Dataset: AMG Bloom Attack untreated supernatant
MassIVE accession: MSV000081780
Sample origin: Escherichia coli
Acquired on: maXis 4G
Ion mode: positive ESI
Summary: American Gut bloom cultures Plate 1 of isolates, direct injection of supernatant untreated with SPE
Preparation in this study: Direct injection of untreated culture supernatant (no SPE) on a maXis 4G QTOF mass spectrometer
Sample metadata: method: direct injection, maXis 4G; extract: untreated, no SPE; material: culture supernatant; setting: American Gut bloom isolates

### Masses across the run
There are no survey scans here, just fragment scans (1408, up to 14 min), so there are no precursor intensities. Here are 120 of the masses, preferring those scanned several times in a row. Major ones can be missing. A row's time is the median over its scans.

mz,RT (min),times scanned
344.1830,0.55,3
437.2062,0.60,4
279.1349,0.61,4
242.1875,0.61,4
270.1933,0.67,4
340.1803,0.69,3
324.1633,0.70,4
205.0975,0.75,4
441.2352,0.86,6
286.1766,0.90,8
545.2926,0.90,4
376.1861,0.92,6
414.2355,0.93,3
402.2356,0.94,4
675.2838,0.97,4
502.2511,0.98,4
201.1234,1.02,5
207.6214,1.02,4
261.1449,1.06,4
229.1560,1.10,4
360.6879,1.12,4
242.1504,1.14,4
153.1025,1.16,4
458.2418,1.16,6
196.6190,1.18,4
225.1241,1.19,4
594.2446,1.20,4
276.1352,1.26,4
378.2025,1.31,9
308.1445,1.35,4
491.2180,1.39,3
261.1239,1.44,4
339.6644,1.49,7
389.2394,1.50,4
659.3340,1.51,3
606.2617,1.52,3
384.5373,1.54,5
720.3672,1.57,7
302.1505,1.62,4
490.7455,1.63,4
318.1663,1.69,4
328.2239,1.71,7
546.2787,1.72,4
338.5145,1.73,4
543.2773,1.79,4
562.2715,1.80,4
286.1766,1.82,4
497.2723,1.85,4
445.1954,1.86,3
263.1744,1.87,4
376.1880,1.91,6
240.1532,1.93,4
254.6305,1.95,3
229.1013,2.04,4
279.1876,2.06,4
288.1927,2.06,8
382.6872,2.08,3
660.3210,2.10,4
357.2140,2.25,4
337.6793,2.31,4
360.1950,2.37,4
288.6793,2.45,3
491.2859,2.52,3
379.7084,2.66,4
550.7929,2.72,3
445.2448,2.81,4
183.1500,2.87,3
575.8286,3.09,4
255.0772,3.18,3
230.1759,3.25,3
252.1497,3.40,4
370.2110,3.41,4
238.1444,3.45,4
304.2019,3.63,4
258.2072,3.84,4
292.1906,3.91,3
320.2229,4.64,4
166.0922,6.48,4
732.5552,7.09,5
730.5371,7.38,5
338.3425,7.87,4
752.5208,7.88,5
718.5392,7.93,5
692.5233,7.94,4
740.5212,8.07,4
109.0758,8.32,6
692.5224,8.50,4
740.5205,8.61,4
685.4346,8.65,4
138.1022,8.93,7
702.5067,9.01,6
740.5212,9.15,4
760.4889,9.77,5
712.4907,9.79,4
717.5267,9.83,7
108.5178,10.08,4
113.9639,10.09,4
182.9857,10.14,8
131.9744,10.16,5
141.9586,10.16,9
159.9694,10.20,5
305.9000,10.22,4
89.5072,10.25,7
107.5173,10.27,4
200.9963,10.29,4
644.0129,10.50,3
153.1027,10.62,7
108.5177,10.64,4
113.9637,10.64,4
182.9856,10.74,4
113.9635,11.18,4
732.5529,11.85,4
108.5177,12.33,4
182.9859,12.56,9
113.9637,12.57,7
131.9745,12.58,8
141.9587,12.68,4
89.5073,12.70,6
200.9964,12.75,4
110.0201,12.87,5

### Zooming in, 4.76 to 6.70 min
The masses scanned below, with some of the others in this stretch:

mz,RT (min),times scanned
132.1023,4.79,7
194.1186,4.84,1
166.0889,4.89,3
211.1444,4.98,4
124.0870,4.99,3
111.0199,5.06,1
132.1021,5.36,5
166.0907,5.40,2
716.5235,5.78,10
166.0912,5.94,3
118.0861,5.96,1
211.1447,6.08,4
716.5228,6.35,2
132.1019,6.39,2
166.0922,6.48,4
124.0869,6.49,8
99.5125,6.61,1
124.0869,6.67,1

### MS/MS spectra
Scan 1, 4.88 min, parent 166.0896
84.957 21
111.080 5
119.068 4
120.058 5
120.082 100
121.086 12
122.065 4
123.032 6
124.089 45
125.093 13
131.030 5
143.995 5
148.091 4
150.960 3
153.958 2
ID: Composition C9H12NO2+; not identified further.
Chance of each structure: 0.23 Cinnamic acid, O=C(O)C=Cc1ccccc1 as [M+NH4]+; 0.04 Phenylalanine, NC(Cc1ccccc1)C(=O)O as [M+H]+; 0.73 other
Annotated peaks: 120.082 C8H10N+; 111.080 C7H11O+

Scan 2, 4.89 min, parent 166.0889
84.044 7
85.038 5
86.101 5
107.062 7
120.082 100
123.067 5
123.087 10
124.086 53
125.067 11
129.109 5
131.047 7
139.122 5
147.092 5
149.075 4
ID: Neutral losses: CH2O2 to 120.082. Formula: undetermined. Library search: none.

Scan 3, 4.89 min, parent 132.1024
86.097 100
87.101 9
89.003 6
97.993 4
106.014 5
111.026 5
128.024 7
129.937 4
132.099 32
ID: [M+H]+ of C6H13NO2; a weak lead is Leucine, CC(C)CC(N)C(=O)O or something close to it. Likely class: Carboxylic acids and derivatives. A better scan would help confirm this.
Annotated peaks: 86.097 C5H12N+

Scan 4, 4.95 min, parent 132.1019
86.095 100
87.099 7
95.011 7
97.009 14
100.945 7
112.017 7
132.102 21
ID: Likely formula C6H13NO2 ([M+H]+, ion C6H14NO2+). Likely class: Carboxylic acids and derivatives. A better scan would help confirm this.
Chance of each structure for C6H13NO2 [M+H]+: 0.41 Leucine, CC(C)CC(N)C(=O)O; 0.08 Isoleucine, CCC(C)C(N)C(=O)O; 0.51 other
Annotated peaks: 132.102 C6H14NO2+ precursor; 86.095 C5H12N+

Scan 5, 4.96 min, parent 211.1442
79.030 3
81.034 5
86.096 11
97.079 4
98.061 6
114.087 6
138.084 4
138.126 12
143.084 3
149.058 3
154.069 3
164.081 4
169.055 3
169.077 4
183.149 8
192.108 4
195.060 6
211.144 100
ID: Composition C11H19N2O2+; not identified further.

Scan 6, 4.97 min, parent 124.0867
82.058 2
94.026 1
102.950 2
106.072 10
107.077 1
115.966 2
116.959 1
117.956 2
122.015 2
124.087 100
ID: Composition C6H10N3+; not identified further. A better scan would help confirm this.

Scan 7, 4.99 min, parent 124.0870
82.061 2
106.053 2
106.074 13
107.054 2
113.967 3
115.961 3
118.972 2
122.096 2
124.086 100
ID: Likely formula C6H9N3 ([M+H]+, ion C6H10N3+).

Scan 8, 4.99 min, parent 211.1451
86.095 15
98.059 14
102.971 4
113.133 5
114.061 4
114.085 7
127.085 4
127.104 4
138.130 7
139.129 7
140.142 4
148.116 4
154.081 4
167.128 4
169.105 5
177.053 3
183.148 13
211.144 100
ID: Ion formula probably C11H19N2O2+.

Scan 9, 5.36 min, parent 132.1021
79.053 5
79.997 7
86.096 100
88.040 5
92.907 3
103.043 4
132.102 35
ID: Likely formula C6H13NO2 ([M+H]+, ion C6H14NO2+). Likely class: Carboxylic acids and derivatives.
Chance of each structure for C6H13NO2 [M+H]+: 0.21 Isoleucine, CCC(C)C(N)C(=O)O; 0.05 Leucine, CC(C)CC(N)C(=O)O; 0.74 other
Annotated peaks: 132.102 C6H14NO2+ precursor; 88.040 C3H6NO2+; 86.096 C5H12N+; 79.053 C6H7+

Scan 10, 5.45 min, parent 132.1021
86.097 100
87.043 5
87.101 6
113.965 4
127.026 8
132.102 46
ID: Likely formula C6H13NO2 ([M+H]+, ion C6H14NO2+). Likely class: Carboxylic acids and derivatives.
Chance of each structure for C6H13NO2 [M+H]+: 0.34 Leucine, CC(C)CC(N)C(=O)O; 0.66 other
Annotated peaks: 132.102 C6H14NO2+ precursor; 87.043 C4H7O2+; 86.097 C5H12N+

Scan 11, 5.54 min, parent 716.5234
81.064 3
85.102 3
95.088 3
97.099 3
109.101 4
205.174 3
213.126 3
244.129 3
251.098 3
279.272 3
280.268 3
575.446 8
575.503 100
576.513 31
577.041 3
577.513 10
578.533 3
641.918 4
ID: phosphatidylethanolamine; PE 34:2; C39H74NO8P; [M+H]+.
Annotated peaks: 576.513 C33H71NO4P+; 575.503 C37H67O4+; 575.446 C32H64O6P+; 109.101 C8H13+

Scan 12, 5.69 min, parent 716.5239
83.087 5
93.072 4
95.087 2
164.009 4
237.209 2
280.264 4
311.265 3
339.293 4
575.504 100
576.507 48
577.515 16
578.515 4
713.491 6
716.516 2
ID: Fragments are those of a phosphatidylethanolamine. Mass fits PE 34:2, C39H74NO8P, as [M+H]+.
Annotated peaks: 716.516 C39H75NO8P+ precursor; 578.515 C36H68NO4+; 575.504 C37H67O4+; 280.264 C18H34NO+

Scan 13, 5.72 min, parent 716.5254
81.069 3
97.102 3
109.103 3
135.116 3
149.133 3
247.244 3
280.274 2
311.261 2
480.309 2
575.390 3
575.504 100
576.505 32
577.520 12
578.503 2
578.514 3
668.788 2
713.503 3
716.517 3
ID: phosphatidylethanolamine; PE 34:2; C39H74NO8P; [M+H]+.
Annotated peaks: 716.517 C39H75NO8P+ precursor; 577.520 C37H69O4+; 575.504 C37H67O4+

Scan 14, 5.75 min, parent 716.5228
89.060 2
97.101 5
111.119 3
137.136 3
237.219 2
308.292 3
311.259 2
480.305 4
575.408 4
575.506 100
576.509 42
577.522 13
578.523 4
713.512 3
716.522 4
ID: Fragments are those of a phosphatidylethanolamine. Mass fits PE 34:2, C39H74NO8P, as [M+H]+.
Annotated peaks: 716.522 C39H75NO8P+ precursor; 577.522 C37H69O4+; 575.506 C37H67O4+; 97.101 C7H13+

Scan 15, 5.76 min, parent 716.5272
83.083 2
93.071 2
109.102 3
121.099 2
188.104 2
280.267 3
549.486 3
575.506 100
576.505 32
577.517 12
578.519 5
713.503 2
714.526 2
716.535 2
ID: Lipid: PE 34:2 (C39H74NO8P, [M+H]+).
Annotated peaks: 577.517 C37H69O4+; 575.506 C37H67O4+

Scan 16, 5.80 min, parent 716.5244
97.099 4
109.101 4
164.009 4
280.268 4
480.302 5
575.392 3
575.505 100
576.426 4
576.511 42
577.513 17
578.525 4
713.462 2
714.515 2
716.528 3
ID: Fragments are those of a phosphatidylethanolamine. Mass fits PE 34:2, C39H74NO8P, as [M+H]+.
Annotated peaks: 716.528 C39H75NO8P+ precursor; 575.505 C37H67O4+

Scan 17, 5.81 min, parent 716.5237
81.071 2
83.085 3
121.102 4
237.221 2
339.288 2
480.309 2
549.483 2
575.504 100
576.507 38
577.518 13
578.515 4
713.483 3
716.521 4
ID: Level 3: PE 34:2 | C39H74NO8P | [M+H]+.
Annotated peaks: 716.521 C39H75NO8P+ precursor; 577.518 C37H69O4+; 575.504 C37H67O4+

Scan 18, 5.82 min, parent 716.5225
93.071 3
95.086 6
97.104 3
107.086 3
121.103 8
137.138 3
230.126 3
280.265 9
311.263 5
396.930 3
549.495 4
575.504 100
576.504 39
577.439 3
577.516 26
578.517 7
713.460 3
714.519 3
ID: Fragments are those of a phosphatidylethanolamine. Mass fits PE 34:2, C39H74NO8P, as [M+H]+. Only the total of carbons and double bonds is known.
Annotated peaks: 577.516 C37H69O4+; 575.504 C37H67O4+; 280.265 C18H34NO+; 95.086 C7H11+

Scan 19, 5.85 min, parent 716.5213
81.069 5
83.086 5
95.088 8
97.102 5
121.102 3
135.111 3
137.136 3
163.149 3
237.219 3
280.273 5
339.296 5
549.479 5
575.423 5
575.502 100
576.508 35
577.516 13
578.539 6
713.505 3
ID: Fragments are those of a phosphatidylethanolamine. Mass fits PE 34:2, C39H74NO8P, as [M+H]+.
Annotated peaks: 577.516 C37H69O4+; 575.502 C37H67O4+; 97.102 C7H13+; 83.086 C6H11+

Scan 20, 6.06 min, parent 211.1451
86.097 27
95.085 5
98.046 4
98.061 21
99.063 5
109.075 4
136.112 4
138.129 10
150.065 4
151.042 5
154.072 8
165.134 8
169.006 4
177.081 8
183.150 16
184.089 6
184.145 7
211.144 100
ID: Likely formula C11H18N2O2 ([M+H]+, ion C11H19N2O2+).

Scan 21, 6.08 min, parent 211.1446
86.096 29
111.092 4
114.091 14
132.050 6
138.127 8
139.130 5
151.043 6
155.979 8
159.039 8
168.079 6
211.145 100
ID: Likely formula C11H18N2O2 ([M+H]+, ion C11H19N2O2+).
Chance of each structure for C11H18N2O2 [M+H]+: 0.34 Cyclo(proline-leucine), CC(C)CC1NC(=O)C2CCCN2C1=O; 0.06 CCCCC1NC(=O)C2CCCN2C1=O; 0.60 other
Annotated peaks: 211.145 C11H19N2O2+ precursor; 138.127 C9H16N+; 114.091 C6H12NO+; 111.092 C6H11N2+; 86.096 C5H12N+

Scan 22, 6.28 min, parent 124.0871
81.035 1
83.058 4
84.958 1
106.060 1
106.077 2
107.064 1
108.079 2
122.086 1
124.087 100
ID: Composition C6H10N3+; not identified further. A better scan would help confirm this.

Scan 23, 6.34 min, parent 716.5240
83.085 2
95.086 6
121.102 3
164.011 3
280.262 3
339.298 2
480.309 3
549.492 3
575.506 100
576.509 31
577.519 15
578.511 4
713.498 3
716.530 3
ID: [M+H]+ of PE 34:2, C39H74NO8P (rule-based lipid annotation).
Annotated peaks: 716.530 C39H75NO8P+ precursor; 577.519 C37H69O4+; 575.506 C37H67O4+; 95.086 C7H11+

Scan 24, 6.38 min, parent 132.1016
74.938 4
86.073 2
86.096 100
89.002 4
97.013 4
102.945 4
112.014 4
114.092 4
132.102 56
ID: [M+H]+ of C6H13NO2; a weak lead is Leucine, CC(C)CC(N)C(=O)O or something close to it. Likely class: Carboxylic acids and derivatives.
Annotated peaks: 132.102 C6H14NO2+ precursor; 114.092 C6H12NO+; 86.096 C5H12N+

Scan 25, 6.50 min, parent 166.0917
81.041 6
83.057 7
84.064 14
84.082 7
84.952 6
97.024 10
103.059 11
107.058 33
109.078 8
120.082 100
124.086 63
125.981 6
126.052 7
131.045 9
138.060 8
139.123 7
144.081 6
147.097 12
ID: Formula: undetermined. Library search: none.

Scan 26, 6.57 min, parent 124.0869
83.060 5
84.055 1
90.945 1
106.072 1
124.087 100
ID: Composition C6H10N3+; not identified further.
Annotated peaks: 124.087 C6H10N3+ precursor; 84.055 C3H6N3+; 83.060 C4H7N2+

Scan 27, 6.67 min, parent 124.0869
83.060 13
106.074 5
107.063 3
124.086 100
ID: Composition C6H10N3+; not identified further.
Annotated peaks: 124.086 C6H10N3+ precursor; 83.060 C4H7N2+

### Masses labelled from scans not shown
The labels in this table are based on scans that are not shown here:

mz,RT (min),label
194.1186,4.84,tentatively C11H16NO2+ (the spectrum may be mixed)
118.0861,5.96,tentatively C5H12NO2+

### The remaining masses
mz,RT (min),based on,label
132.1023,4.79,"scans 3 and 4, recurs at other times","tentatively Leucine or an isomer, C6H13NO2 [M+H]+ (perhaps background, or a peak's tail)"
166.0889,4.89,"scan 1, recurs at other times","C9H12NO2+ (perhaps background, or a peak's tail)"
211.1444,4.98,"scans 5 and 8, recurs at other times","probably C11H19N2O2+ (perhaps background, or a peak's tail)"
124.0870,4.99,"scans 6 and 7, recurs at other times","probably C6H9N3 [M+H]+ (perhaps background, or a peak's tail)"
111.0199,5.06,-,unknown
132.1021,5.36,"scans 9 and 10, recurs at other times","probably C6H13NO2 [M+H]+ (perhaps background, or a peak's tail)"
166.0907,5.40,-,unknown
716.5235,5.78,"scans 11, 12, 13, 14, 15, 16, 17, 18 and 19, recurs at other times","PE 34:2, C39H74NO8P [M+H]+ (perhaps background, or a peak's tail)"
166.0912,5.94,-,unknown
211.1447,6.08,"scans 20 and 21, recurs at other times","probably C11H18N2O2 [M+H]+ (perhaps background, or a peak's tail)"
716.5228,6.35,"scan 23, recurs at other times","PE 34:2, C39H74NO8P [M+H]+ (perhaps background, or a peak's tail)"
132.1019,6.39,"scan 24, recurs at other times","tentatively Leucine or an isomer, C6H13NO2 [M+H]+ (perhaps background, or a peak's tail)"
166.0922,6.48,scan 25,unknown
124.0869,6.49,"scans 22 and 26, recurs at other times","probably C6H10N3+ (perhaps background, or a peak's tail)"
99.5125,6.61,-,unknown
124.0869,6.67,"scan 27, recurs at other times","C6H10N3+ (perhaps background, or a peak's tail)"